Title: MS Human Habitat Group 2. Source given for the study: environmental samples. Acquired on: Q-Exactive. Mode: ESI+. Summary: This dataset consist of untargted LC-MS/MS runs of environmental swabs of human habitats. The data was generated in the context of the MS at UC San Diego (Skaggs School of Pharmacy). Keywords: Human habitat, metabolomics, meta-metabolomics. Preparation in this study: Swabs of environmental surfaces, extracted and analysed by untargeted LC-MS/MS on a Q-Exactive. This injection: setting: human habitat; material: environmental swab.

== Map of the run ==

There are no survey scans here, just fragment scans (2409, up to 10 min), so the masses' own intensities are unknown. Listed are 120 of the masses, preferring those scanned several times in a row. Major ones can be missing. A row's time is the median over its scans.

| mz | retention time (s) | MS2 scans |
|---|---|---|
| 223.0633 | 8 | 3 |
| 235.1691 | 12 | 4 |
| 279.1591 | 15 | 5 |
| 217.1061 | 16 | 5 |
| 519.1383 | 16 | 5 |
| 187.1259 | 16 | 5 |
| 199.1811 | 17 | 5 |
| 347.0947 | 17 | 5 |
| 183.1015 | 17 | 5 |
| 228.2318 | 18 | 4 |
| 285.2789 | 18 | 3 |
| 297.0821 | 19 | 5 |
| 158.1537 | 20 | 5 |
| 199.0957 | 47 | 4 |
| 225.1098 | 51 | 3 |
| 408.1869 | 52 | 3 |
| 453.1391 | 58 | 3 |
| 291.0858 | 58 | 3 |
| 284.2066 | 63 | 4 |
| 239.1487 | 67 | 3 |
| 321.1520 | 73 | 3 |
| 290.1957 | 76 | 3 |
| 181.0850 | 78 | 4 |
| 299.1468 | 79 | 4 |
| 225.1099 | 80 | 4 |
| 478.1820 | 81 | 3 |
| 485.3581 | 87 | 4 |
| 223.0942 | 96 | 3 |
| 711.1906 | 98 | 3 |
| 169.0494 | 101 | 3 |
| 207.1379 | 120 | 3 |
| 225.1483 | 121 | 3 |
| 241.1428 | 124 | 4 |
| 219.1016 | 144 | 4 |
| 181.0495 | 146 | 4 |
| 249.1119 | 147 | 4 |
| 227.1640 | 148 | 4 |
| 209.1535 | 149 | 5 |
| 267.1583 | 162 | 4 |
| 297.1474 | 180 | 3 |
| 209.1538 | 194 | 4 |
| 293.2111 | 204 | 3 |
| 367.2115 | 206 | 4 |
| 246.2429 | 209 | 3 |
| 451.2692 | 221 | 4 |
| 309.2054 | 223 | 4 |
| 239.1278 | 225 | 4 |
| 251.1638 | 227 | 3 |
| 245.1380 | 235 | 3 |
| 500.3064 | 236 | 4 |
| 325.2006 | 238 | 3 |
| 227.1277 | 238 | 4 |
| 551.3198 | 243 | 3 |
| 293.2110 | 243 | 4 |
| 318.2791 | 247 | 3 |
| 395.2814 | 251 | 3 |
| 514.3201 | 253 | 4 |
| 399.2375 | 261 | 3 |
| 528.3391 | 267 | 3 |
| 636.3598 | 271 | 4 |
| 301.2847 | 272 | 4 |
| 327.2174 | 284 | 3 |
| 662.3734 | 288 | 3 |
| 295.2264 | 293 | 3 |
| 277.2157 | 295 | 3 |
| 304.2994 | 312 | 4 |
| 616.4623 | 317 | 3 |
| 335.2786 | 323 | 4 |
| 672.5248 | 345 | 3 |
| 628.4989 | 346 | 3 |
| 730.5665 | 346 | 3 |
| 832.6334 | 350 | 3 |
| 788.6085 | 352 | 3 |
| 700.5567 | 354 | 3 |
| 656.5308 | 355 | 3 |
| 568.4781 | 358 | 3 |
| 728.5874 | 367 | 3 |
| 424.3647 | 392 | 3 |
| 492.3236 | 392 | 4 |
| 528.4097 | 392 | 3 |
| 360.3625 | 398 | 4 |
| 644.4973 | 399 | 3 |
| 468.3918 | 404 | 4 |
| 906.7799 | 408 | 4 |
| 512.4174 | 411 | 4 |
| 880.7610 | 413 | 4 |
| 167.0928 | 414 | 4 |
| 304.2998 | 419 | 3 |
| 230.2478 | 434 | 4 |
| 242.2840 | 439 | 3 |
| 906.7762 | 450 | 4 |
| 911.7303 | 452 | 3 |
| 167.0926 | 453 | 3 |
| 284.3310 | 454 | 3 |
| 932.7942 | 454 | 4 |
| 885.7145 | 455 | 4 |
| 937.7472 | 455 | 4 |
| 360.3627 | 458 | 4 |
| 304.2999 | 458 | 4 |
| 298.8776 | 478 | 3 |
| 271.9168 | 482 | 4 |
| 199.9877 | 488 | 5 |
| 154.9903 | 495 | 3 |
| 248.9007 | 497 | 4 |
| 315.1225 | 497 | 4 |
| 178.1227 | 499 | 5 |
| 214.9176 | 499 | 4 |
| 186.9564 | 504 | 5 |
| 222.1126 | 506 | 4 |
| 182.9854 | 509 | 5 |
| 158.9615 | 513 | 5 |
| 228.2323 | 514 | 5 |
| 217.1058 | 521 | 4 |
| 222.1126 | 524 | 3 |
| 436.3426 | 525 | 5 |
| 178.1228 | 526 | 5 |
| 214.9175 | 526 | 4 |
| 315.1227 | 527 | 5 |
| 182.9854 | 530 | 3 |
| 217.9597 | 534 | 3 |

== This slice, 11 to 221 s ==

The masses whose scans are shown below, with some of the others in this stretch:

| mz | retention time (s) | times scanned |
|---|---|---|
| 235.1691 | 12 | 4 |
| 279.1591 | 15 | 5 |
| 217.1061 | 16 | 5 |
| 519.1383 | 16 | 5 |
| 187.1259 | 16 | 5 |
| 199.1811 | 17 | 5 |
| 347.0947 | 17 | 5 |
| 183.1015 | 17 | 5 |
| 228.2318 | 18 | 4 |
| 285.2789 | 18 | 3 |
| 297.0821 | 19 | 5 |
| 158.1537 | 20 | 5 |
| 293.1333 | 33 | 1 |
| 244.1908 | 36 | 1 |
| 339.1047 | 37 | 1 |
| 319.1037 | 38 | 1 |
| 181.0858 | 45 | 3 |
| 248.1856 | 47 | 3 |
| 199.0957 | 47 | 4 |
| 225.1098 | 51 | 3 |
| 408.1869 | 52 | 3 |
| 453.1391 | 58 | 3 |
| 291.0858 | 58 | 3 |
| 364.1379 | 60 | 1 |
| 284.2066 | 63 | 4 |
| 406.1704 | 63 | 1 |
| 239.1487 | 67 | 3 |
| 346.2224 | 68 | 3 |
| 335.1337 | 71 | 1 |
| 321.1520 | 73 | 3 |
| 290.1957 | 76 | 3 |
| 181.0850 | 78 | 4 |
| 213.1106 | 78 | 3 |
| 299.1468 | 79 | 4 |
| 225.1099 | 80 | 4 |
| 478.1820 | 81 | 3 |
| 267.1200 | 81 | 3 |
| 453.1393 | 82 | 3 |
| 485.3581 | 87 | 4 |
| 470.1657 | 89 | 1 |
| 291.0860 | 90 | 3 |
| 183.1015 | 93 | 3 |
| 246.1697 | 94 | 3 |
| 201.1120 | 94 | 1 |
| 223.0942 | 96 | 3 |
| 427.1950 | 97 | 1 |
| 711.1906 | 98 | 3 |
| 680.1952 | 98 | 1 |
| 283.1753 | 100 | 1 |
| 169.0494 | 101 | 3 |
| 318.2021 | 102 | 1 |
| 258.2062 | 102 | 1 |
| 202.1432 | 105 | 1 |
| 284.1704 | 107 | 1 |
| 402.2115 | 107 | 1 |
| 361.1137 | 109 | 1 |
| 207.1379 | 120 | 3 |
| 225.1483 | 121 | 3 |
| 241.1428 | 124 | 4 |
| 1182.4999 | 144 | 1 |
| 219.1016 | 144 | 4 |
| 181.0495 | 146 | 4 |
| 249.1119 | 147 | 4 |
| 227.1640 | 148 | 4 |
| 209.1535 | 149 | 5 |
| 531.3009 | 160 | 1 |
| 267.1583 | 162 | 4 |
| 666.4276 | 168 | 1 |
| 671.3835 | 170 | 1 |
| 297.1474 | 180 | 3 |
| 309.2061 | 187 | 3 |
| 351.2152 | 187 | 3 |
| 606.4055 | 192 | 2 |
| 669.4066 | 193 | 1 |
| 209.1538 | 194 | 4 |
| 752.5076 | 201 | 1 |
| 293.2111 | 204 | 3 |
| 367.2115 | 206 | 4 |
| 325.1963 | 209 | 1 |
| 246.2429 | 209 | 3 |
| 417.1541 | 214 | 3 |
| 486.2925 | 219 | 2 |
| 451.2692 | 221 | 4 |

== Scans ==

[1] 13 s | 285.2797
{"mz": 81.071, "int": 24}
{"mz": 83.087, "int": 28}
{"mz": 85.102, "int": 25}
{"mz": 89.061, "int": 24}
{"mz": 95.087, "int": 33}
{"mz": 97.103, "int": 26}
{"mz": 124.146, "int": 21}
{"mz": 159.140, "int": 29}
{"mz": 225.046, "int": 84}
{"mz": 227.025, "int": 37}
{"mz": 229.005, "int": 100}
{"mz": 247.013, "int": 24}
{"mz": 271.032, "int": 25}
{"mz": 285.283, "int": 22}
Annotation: Best ion formula, uncertain: C18H37O2+. Much of the strong signal is not assigned to this ion.

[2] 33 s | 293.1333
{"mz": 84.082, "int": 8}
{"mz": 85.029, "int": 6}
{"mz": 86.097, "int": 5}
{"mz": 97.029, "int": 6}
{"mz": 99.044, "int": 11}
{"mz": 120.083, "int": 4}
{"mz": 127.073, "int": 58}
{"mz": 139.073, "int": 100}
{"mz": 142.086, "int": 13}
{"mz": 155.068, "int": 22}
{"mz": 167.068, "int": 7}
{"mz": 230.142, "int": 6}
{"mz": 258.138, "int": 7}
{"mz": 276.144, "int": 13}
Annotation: Low-mass fragments fit 142.086 C7H12NO2+, 99.044 C5H7O2+, 97.029 C5H5O2+, 85.029 C4H5O2+. No confident formula. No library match.

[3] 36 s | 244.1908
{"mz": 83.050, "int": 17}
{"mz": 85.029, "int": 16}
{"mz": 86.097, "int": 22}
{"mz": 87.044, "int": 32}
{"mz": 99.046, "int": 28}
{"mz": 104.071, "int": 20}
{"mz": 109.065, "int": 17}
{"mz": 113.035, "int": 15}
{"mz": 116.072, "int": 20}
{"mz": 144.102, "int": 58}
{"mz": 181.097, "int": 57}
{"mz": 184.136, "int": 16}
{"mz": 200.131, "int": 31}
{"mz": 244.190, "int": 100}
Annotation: Ion C13H26NO3+, likely [M+H]+ of C13H25NO3; structure open.

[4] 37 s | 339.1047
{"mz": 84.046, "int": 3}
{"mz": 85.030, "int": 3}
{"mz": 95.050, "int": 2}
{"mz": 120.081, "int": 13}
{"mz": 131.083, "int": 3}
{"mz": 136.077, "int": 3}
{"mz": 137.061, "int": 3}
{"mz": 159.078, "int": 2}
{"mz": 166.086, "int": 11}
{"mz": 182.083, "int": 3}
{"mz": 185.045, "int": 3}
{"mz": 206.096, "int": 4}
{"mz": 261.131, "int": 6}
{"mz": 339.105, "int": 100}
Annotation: Low-mass fragments fit 120.081 C8H10N+. Possible markers: 120.081 (phenylalanine immonium). No confident formula. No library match.

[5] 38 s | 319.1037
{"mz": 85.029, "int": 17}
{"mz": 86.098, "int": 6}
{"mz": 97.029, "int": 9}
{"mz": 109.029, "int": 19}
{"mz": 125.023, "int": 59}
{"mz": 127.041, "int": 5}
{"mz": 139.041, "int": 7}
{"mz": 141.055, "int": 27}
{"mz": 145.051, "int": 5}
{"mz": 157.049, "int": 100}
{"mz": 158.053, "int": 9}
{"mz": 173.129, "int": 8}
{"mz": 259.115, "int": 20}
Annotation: Low-mass fragments fit 173.129 C8H17N2O2+, 141.055 C7H9O3+, 125.023 C6H5O3+, 109.029 C6H5O2+, 97.029 C5H5O2+, 85.029 C4H5O2+. Ranked ion formulas (unconfirmed): C14H15N4O5+, score 0.50. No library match.

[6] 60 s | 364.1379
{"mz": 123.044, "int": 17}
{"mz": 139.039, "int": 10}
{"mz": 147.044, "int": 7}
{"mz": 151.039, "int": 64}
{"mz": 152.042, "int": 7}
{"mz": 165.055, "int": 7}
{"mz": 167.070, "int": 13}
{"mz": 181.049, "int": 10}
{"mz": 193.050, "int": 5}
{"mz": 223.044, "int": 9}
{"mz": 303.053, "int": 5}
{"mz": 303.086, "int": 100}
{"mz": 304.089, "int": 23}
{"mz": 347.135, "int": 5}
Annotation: Best ion formula, uncertain: C18H22NO7+.
Assigned peaks: 303.086 = C16H15O6+ (C2H7NO lost); 193.050 = C10H9O4+ (C8H13NO3 lost); 181.049 = C9H9O4+ (C9H13NO3 lost); 167.070 = C9H11O3+ (C9H11NO4 lost); 165.055 = C9H9O3+ (C9H13NO4 lost); 151.039 = C8H7O3+; 147.044 = C9H7O2+; 139.039 = C7H7O3+; 123.044 = C7H7O2+

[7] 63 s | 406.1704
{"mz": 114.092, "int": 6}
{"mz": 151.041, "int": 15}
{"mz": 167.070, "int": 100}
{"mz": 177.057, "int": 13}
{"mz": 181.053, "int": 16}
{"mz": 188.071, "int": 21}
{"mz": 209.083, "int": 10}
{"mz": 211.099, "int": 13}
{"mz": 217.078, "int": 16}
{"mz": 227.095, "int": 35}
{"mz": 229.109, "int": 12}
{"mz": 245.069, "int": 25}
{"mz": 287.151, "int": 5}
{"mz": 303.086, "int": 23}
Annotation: Best ion formula, uncertain: C17H28NO10+. This scan alone may not settle the call.
Assigned peaks: 303.086 = C16H15O6+; 229.109 = C14H15NO2+•; 227.095 = C14H13NO2+•; 211.099 = C14H13NO+•; 188.071 = C11H10NO2+; 181.053 = C12H7NO+•; 177.057 = C13H7N+•; 167.070 = C9H11O3+

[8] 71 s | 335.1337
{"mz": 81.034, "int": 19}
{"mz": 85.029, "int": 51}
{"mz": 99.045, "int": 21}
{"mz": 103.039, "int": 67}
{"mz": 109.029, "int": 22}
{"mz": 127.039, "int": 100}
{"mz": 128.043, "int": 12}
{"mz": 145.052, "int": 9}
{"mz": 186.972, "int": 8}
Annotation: Ion C14H23O9+, likely [M+H]+ of C14H22O9; structure open.
Assigned peaks: 127.039 = C6H7O3+; 109.029 = C6H5O2+; 103.039 = C4H7O3+; 99.045 = C5H7O2+; 85.029 = C4H5O2+; 81.034 = C5H5O+

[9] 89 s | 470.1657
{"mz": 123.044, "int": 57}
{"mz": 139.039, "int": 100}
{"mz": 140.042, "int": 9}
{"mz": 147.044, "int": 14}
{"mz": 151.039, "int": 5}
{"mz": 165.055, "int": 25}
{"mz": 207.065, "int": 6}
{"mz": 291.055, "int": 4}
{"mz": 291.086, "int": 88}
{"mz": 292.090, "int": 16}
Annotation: [M+NH4]+ of C21H24O11; a weak lead is Catechin 7-O-glucopyranoside, OCC1OC(Oc2cc(O)c3c(c2)OC(c2ccc(O)c(O)c2)C(O)C3)C(O)C(O)C1O or something close to it. Class: Flavonoids.
Chance of each structure for C21H24O11 [M+NH4]+: Catechin 7-O-glucopyranoside, OCC1OC(Oc2cc(O)c3c(c2)OC(c2ccc(O)c(O)c2)C(O)C3)C(O)C(O)C1O, p=0.38; Catechin 3-O-glucose, OCC1OC(OC2Cc3c(O)cc(O)cc3OC2c2ccc(O)c(O)c2)C(O)C(O)C1O, p=0.11; Catechin-5-O-glucoside, OCC1OC(Oc2cc(O)cc3c2CC(O)C(c2ccc(O)c(O)c2)O3)C(O)C(O)C1O, p=0.10; Catechin 3'-glucoside, OCC1OC(Oc2cc(C3Oc4cc(O)cc(O)c4CC3O)ccc2O)C(O)C(O)C1O, p=0.04; Catechin 4'-O-glucopyranoside, OCC1OC(Oc2ccc(C3Oc4cc(O)cc(O)c4CC3O)cc2O)C(O)C(O)C1O, p=0.04; none of these, p=0.33
Assigned peaks: 291.086 = C15H15O6+ (C6H13NO5 lost); 207.065 = C11H11O4+; 165.055 = C9H9O3+; 151.039 = C8H7O3+; 147.044 = C9H7O2+; 139.039 = C7H7O3+; 123.044 = C7H7O2+

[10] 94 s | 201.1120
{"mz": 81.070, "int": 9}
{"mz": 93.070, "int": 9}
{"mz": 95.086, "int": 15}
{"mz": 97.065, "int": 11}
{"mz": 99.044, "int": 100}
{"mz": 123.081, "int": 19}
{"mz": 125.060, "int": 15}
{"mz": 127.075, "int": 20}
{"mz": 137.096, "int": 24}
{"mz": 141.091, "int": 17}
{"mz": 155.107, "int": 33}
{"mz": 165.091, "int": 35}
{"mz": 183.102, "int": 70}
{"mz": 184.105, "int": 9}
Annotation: Composition C10H17O4+; not identified further.
Assigned peaks: 183.102 = C10H15O3+ (H2O lost); 165.091 = C10H13O2+ (2 H2O lost); 155.107 = C9H15O2+ (CH2O2 lost); 141.091 = C8H13O2+ (C2H4O2 lost); 137.096 = C9H13O+ (CH2O2 + H2O lost); 127.075 = C7H11O2+ (C3H6O2 lost); 125.060 = C7H9O2+ (C3H8O2 lost); 123.081 = C8H11O+ (C2H6O3 lost); 99.044 = C5H7O2+ (C5H10O2 lost); 97.065 = C6H9O+ (C4H8O3 lost); 95.086 = C7H11+ (C3H6O4 lost); 93.070 = C7H9+ (C3H8O4 lost); 81.070 = C6H9+ (C4H8O4 lost)

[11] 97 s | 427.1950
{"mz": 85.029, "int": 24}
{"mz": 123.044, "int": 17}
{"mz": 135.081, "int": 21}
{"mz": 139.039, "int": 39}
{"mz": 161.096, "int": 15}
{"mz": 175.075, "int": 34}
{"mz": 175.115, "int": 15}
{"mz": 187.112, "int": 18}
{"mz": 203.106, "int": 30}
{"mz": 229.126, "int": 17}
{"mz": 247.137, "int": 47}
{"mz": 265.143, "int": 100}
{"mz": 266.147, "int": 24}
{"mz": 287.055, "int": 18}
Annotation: Ion C21H31O9+, likely [M+H]+ of C21H30O9; structure open.
Assigned peaks: 265.143 = C15H21O4+ (C6H10O5 lost); 203.106 = C13H15O2+; 187.112 = C13H15O+; 175.075 = C11H11O2+; 161.096 = C11H13O+; 139.039 = C7H7O3+; 135.081 = C9H11O+; 123.044 = C7H7O2+; 85.029 = C4H5O2+

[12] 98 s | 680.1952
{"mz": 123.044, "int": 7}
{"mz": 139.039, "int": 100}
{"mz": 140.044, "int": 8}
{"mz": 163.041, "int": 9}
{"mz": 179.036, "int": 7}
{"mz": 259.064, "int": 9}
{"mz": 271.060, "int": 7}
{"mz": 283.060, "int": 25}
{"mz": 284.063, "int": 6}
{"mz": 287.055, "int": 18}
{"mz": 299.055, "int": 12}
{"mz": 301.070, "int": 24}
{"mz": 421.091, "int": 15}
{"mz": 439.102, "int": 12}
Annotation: Low-mass fragments fit 139.039 C7H7O3+, 123.044 C7H7O2+. No confident formula. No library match.

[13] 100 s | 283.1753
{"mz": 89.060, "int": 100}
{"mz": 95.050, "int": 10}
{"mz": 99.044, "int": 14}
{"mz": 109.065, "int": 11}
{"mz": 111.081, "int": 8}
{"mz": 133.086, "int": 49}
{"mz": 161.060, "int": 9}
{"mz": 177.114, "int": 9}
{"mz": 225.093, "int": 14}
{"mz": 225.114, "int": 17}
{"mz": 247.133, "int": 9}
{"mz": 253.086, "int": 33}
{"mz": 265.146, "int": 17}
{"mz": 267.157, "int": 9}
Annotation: [M+H]+ of C12H26O7, probably Hexaethylene glycol, OCCOCCOCCOCCOCCOCCO. Class: Organooxygen compounds.
Chance of each structure for C12H26O7 [M+H]+: Hexaethylene glycol, OCCOCCOCCOCCOCCOCCO, p=0.79; none of these, p=0.21
Assigned peaks: 111.081 = C7H11O+; 109.065 = C7H9O+; 99.044 = C5H7O2+; 95.050 = C6H7O+; 89.060 = C4H9O2+ (C8H18O5 lost)

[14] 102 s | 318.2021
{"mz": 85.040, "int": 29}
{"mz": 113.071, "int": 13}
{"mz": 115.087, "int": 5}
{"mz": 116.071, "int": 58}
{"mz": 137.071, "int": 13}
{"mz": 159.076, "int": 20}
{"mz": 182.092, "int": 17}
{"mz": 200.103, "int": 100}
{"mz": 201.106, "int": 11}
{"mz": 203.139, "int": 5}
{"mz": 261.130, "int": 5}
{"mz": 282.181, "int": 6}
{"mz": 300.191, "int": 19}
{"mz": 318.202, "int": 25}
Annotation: Best ion formula, uncertain: C14H28N3O5+.
Assigned peaks: 318.202 = C14H28N3O5+ precursor; 300.191 = C14H26N3O4+ (H2O lost); 282.181 = C14H24N3O3+ (2 H2O lost); 203.139 = C9H19N2O3+ (C5H9NO2 lost); 200.103 = C8H14N3O3+ (C6H14O2 lost); 159.076 = C6H11N2O3+ (C8H17NO2 lost); 137.071 = C7H9N2O+; 116.071 = C5H10NO2+; 115.087 = C5H11N2O+; 113.071 = C5H9N2O+; 85.040 = C3H5N2O+

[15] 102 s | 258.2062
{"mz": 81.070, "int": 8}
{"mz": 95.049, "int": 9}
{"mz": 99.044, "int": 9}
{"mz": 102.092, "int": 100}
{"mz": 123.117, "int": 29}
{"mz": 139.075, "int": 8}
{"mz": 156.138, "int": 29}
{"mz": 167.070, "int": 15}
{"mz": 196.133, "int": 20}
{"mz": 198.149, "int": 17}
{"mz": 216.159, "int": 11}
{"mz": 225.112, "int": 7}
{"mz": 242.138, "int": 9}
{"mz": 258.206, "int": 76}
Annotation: Composition C14H28NO3+; not identified further.
Assigned peaks: 258.206 = C14H28NO3+ precursor; 216.159 = C11H22NO3+ (C3H6 lost); 198.149 = C11H20NO2+ (C3H8O lost); 196.133 = C11H18NO2+; 156.138 = C9H18NO+ (C5H10O2 lost); 139.075 = C8H11O2+; 123.117 = C9H15+ (C5H13NO3 lost); 99.044 = C5H7O2+ (C9H21NO lost); 95.049 = C6H7O+; 81.070 = C6H9+ (C8H19NO3 lost)

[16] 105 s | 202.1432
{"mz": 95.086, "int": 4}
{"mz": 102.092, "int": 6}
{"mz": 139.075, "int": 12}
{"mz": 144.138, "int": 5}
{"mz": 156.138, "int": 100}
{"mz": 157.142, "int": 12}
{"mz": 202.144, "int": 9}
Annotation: Ion C10H20NO3+, likely [M+H]+ of C10H19NO3; structure open. Class: Carboxylic acids and derivatives.
Assigned peaks: 202.144 = C10H20NO3+ precursor; 156.138 = C9H18NO+ (CH2O2 lost); 144.138 = C8H18NO+ (C2H2O2 lost); 139.075 = C8H11O2+; 102.092 = C5H12NO+ (C5H8O2 lost); 95.086 = C7H11+ (C3H9NO3 lost)

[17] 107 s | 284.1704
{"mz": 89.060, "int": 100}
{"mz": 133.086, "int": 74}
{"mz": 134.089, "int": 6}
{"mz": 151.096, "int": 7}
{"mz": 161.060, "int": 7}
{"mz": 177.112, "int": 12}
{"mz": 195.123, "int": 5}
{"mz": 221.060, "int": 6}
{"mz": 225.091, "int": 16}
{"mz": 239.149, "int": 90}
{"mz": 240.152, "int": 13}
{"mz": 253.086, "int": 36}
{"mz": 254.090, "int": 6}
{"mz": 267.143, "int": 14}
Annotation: Ion C11H26NO7+, likely [M+NH4]+ of C11H22O7; structure open.
Chance of each structure for C11H22O7 [M+NH4]+: O=COCCOCCOCCOCCOCCO (in silico), p=0.21; none of these, p=0.79
Assigned peaks: 267.143 = C11H23O7+ (NH3 lost); 239.149 = C10H23O6+ (CH3NO lost); 195.123 = C8H19O5+ (C3H7NO2 lost); 177.112 = C8H17O4+ (C3H9NO3 lost); 151.096 = C6H15O4+ (C5H11NO3 lost); 89.060 = C4H9O2+ (C7H17NO5 lost)

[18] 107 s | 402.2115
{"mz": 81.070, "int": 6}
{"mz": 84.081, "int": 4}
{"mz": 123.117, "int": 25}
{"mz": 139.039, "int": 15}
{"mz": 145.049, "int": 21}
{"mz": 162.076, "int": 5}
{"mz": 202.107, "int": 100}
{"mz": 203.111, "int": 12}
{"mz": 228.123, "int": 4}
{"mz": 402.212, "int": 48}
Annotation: Ion C19H32NO8+, likely [M+H]+ of C19H31NO8; structure open.
Chance of each structure for C19H31NO8 [M+H]+: CC1(C)CC(OC(=O)CCC(=O)O)CC(C)(C)N1CCOC(=O)CCC(=O)O (in silico), p=0.21; none of these, p=0.79
Assigned peaks: 402.212 = C19H32NO8+ precursor; 228.123 = C11H18NO4+ (C8H14O4 lost); 202.107 = C9H16NO4+; 162.076 = C6H12NO4+; 145.049 = C6H9O4+; 139.039 = C7H7O3+; 123.117 = C9H15+; 84.081 = C5H10N+; 81.070 = C6H9+

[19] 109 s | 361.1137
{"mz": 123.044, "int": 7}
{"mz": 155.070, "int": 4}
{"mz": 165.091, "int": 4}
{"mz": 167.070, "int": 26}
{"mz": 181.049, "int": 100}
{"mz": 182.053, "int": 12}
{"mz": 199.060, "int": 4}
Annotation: Ion C15H21O10+, likely [M+H]+ of C15H20O10; structure open.
Chance of each structure for C15H20O10 [M+H]+: COc1cc(C(=O)OCC2OC(O)C(O)C(O)C2O)cc(OC)c1O, p=0.32; COc1cc(C(=O)C2(O)OC(CO)C(O)C(O)C2O)cc(OC)c1O, p=0.05; COc1cc(C(=O)OCC(O)C(O)C(O)C(O)C=O)cc(OC)c1O (in silico), p=0.03; none of these, p=0.60
Assigned peaks: 199.060 = C9H11O5+ (C6H10O5 lost); 181.049 = C9H9O4+ (C6H12O6 lost); 167.070 = C9H11O3+ (C6H10O7 lost); 165.091 = C10H13O2+ (C5H8O8 lost); 155.070 = C8H11O3+; 123.044 = C7H7O2+

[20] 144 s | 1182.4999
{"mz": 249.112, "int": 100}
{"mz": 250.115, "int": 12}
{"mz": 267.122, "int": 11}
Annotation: [2M+NH4]+ of C28H38O13; a weak lead is Lyoniresinol 9'-glucoside, COc1cc(C2c3c(cc(OC)c(O)c3OC)CC(CO)C2COC2OC(CO)C(O)C(O)C2O)cc(OC)c1O or something close to it. This ion alone may not settle the call.
Assigned peaks: 267.122 = C14H19O5+; 249.112 = C14H17O4+

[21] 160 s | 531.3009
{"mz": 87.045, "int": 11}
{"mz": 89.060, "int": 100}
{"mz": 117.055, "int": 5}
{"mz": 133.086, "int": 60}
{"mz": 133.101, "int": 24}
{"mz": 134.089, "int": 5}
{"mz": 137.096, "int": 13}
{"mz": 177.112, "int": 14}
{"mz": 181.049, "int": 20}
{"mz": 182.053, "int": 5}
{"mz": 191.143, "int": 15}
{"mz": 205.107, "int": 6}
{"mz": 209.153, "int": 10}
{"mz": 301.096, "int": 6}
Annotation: Ion C23H47O13+, likely [M+H]+ of C23H46O13; structure open.
Chance of each structure for C23H46O13 [M+H]+: O=C(O)CCOCCOCCOCCOCCOCCOCCOCCOCCOCCOCCO, p=0.10; COC(=O)COCCOCCOCCOCCOCCOCCOCCOCCOCCOCCO, p=0.05; none of these, p=0.85
Assigned peaks: 209.153 = C13H21O2+; 205.107 = C9H17O5+; 191.143 = C13H19O+; 181.049 = C9H9O4+; 177.112 = C8H17O4+; 137.096 = C9H13O+; 117.055 = C5H9O3+; 89.060 = C4H9O2+; 87.045 = C4H7O2+

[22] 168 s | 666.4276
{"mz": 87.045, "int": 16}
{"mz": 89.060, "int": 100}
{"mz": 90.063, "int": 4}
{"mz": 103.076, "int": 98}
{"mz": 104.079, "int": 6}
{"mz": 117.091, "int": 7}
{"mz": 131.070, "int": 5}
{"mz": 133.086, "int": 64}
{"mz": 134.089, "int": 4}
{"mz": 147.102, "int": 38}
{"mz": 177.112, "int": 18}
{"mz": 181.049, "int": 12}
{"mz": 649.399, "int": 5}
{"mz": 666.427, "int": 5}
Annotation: [M+NH4]+ of C29H60O15, probably COCCOCCOCCOCCOCCOCCOCCOCCOCCOCCOCCOCCOCCOCCO. Class: Organooxygen compounds.
Chance of each structure for C29H60O15 [M+NH4]+: COCCOCCOCCOCCOCCOCCOCCOCCOCCOCCOCCOCCOCCOCCO, p=0.72; none of these, p=0.28
Assigned peaks: 666.427 = C29H64NO15+ precursor; 649.399 = C29H61O15+ (NH3 lost); 181.049 = C9H9O4+; 177.112 = C8H17O4+; 147.102 = C7H15O3+; 131.070 = C6H11O3+; 117.091 = C6H13O2+; 103.076 = C5H11O2+; 89.060 = C4H9O2+; 87.045 = C4H7O2+

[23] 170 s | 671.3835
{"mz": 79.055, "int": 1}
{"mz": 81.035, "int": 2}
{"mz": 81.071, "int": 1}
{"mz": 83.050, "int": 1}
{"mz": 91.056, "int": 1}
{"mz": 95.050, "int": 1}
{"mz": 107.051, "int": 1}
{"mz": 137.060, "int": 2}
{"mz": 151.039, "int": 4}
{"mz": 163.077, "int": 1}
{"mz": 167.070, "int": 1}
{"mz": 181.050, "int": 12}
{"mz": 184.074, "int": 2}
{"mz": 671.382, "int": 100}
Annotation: Appears at about the same time as scan 22, and together they fit one molecule, C29H60O15, as [M+NH4]+ there and [M+Na]+ here. [M+Na]+ of C29H60O15; best candidate, uncertain: COCCOCCOCCOCCOCCOCCOCCOCCOCCOCCOCCOCCOCCOCCO. Class: Organooxygen compounds. This ion alone may not settle the call.
Assigned peaks: 671.382 = C29H60NaO15+ precursor; 181.050 = C9H9O4+; 167.070 = C9H11O3+; 151.039 = C8H7O3+; 137.060 = C8H9O2+; 95.050 = C6H7O+; 79.055 = C6H7+

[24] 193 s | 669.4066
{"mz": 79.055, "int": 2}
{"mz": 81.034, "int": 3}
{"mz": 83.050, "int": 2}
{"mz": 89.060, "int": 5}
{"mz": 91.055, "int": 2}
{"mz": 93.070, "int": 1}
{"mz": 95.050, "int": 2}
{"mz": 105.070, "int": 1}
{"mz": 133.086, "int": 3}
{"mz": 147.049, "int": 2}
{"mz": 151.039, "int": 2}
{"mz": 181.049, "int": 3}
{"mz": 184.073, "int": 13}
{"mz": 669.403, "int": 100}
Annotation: Low-mass fragments fit 105.070 C8H9+, 95.050 C6H7O+, 93.070 C7H9+, 91.055 C7H7+, 89.060 C4H9O2+, 83.050 C5H7O+, 81.034 C5H5O+, 79.055 C6H7+. Possible markers: 89.060 (polyethylene glycol unit). No confident formula. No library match.

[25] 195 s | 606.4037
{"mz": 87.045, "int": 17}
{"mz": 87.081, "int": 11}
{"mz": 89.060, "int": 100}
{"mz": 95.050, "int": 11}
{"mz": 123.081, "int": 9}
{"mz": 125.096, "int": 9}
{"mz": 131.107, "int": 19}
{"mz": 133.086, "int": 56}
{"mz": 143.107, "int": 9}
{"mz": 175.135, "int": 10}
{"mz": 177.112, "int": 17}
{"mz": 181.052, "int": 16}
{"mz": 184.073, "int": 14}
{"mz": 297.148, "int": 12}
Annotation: Low-mass fragments fit 143.107 C8H15O2+, 131.107 C7H15O2+, 125.096 C8H13O+, 123.081 C8H11O+, 95.050 C6H7O+, 89.060 C4H9O2+, 87.081 C5H11O+, 87.045 C4H7O2+. Possible markers: 89.060 (polyethylene glycol unit). No confident formula. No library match.

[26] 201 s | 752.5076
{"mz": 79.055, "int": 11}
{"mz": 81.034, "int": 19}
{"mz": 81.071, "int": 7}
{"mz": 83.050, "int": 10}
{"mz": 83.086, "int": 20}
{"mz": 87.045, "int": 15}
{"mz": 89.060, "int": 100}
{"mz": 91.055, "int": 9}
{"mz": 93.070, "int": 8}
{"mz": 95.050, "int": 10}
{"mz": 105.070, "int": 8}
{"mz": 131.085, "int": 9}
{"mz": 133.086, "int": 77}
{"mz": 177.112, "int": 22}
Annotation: Low-mass fragments fit 131.085 C10H11+, 105.070 C8H9+, 95.050 C6H7O+, 93.070 C7H9+, 91.055 C7H7+, 89.060 C4H9O2+, 87.045 C4H7O2+, 83.086 C6H11+, 83.050 C5H7O+, 81.071 C6H9+, 81.034 C5H5O+, 79.055 C6H7+. Possible markers: 89.060 (polyethylene glycol unit). No confident formula. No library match.

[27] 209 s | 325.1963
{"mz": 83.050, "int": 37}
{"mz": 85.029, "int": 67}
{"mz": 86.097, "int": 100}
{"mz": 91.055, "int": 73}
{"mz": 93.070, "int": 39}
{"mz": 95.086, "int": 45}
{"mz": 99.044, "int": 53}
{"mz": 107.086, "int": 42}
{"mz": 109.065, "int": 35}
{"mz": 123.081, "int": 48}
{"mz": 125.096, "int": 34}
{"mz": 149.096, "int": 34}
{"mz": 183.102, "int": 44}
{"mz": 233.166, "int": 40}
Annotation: Low-mass fragments fit 149.096 C10H13O+, 125.096 C8H13O+, 123.081 C8H11O+, 109.065 C7H9O+, 107.086 C8H11+, 99.044 C5H7O2+, 95.086 C7H11+, 93.070 C7H9+, 91.055 C7H7+, 86.097 C5H12N+, 85.029 C4H5O2+, 83.050 C5H7O+. Possible markers: 91.055 (benzyl or tropylium), 86.097 (leucine or isoleucine immonium). Ranked ion formulas (unconfirmed): C13H29N2O7+, score 0.11. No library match.

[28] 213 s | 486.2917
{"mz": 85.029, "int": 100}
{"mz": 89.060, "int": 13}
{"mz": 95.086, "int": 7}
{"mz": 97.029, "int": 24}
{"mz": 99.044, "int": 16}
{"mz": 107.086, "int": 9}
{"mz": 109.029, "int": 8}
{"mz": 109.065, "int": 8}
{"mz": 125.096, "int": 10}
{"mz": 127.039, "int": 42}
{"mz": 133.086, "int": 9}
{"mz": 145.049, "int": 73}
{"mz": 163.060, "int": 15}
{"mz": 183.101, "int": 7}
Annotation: Ion C21H44NO11+, likely [M+NH4]+ of C21H40O11; structure open.
Assigned peaks: 183.101 = C10H15O3+; 163.060 = C6H11O5+; 145.049 = C6H9O4+; 127.039 = C6H7O3+; 125.096 = C8H13O+; 109.065 = C7H9O+; 109.029 = C6H5O2+; 107.086 = C8H11+; 99.044 = C5H7O2+; 97.029 = C5H5O2+; 95.086 = C7H11+; 89.060 = C4H9O2+; 85.029 = C4H5O2+

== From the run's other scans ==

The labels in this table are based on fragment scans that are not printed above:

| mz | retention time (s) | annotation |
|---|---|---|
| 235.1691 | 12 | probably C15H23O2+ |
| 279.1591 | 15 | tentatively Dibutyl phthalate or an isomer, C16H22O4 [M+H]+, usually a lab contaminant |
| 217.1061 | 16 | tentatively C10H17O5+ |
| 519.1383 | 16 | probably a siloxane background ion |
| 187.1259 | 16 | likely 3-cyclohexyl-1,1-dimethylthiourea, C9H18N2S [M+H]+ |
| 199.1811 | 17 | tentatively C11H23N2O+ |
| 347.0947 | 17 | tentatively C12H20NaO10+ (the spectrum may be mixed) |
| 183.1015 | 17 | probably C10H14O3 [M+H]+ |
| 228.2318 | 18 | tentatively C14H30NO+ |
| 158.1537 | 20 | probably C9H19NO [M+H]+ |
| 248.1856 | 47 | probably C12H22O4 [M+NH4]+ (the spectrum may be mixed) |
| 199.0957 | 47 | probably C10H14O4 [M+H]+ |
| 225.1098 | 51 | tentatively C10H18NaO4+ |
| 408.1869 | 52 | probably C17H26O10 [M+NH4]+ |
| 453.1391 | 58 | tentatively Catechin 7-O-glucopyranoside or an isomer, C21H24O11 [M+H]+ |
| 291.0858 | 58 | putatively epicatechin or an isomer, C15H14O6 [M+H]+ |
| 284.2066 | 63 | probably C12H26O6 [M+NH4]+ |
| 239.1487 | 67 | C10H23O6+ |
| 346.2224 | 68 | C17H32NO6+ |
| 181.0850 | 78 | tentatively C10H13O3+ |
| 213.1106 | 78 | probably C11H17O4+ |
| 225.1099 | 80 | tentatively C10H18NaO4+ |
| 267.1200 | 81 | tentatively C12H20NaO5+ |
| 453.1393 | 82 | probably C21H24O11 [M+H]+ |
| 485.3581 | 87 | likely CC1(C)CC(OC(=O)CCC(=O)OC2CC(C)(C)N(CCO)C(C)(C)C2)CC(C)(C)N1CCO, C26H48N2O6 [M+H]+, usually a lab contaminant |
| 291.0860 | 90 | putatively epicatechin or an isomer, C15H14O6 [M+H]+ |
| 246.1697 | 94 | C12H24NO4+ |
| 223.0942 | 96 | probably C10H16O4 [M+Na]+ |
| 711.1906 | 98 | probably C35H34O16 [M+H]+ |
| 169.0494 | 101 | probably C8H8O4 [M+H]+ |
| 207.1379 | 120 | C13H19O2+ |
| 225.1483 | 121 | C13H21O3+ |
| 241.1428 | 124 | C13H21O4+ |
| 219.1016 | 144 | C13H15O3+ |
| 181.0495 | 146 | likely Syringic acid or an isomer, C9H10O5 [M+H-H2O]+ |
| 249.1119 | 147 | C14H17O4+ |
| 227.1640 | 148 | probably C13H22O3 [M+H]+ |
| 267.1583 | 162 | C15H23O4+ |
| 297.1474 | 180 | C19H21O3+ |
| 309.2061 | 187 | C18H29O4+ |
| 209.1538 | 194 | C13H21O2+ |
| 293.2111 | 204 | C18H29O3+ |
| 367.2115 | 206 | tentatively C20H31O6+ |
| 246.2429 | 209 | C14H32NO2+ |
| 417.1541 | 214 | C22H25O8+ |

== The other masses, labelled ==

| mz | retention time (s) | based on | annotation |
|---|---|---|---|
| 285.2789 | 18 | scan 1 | tentatively C18H37O2+ (the spectrum may be mixed) |
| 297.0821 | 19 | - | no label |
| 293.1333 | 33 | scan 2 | no label |
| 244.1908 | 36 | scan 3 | probably C13H25NO3 [M+H]+ |
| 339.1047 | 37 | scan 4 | no label |
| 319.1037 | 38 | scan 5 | no label |
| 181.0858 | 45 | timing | probably [M+H-H2O]+ of the molecule that gives 199.0957 (C10H14O4) |
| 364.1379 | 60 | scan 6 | tentatively C18H22NO7+ |
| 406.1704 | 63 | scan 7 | tentatively C17H28NO10+ |
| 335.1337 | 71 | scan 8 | probably C14H22O9 [M+H]+ |
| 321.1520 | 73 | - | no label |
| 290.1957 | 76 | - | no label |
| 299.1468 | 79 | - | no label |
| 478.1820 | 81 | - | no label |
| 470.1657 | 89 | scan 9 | tentatively Catechin 7-O-glucopyranoside or an isomer, C21H24O11 [M+NH4]+ |
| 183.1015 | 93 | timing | probably [M+H-H2O]+ of the molecule that gives 223.0942 (C10H16O4) |
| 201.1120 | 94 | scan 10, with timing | probably [M+H]+ of the molecule that gives 223.0942 (C10H16O4) |
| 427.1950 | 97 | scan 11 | probably C21H30O9 [M+H]+ |
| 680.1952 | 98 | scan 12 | no label |
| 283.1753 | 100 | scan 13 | likely Hexaethylene glycol, C12H26O7 [M+H]+, usually a lab contaminant |
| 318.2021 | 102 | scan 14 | tentatively C14H28N3O5+ |
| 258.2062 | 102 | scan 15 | C14H28NO3+ |
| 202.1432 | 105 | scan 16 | probably C10H19NO3 [M+H]+ |
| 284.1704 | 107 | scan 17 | probably C11H22O7 [M+NH4]+ |
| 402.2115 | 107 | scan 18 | probably C19H31NO8 [M+H]+ |
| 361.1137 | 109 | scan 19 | probably C15H20O10 [M+H]+ |
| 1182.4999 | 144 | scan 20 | tentatively Lyoniresinol 9'-glucoside or an isomer, C28H38O13 [2M+NH4]+ |
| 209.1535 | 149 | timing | probably [M+H-H2O]+ of the molecule that gives 227.1640 (C13H22O3) |
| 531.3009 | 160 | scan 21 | probably C23H46O13 [M+H]+ |
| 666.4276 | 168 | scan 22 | likely COCCOCCOCCOCCOCCOCCOCCOCCOCCOCCOCCOCCOCCOCCO, C29H60O15 [M+NH4]+, usually a lab contaminant |
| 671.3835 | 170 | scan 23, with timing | probably [M+Na]+ of the molecule that gives 666.4276 (likely COCCOCCOCCOCCOCCOCCOCCOCCOCCOCCOCCOCCOCCOCCO), usually a lab contaminant |
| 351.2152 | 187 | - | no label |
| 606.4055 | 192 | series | probably a PEG-type polymer or detergent, in a series 44.026 Da apart in neutral mass |
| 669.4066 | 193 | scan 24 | no label |
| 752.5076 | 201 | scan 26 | no label |
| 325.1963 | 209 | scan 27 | no label |
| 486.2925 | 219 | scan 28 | probably C21H40O11 [M+NH4]+ |
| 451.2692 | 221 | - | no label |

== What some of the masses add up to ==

- At 47 s, 2 masses probably come from one molecule, C10H14O4: 199.0957 [M+H]+ and 181.0858 [M+H-H2O]+.
- At 96 s, 3 masses probably come from one molecule, C10H16O4: 223.0942 [M+Na]+, 201.1120 [M+H]+ and 183.1015 [M+H-H2O]+.
- At 148 s, 2 masses probably come from one molecule, C13H22O3: 227.1640 [M+H]+ and 209.1535 [M+H-H2O]+.
- At 168 s, 2 masses probably come from one molecule, likely COCCOCCOCCOCCOCCOCCOCCOCCOCCOCCOCCOCCOCCOCCO (C29H60O15), usually a lab contaminant: 666.4276 [M+NH4]+ and 671.3835 [M+Na]+.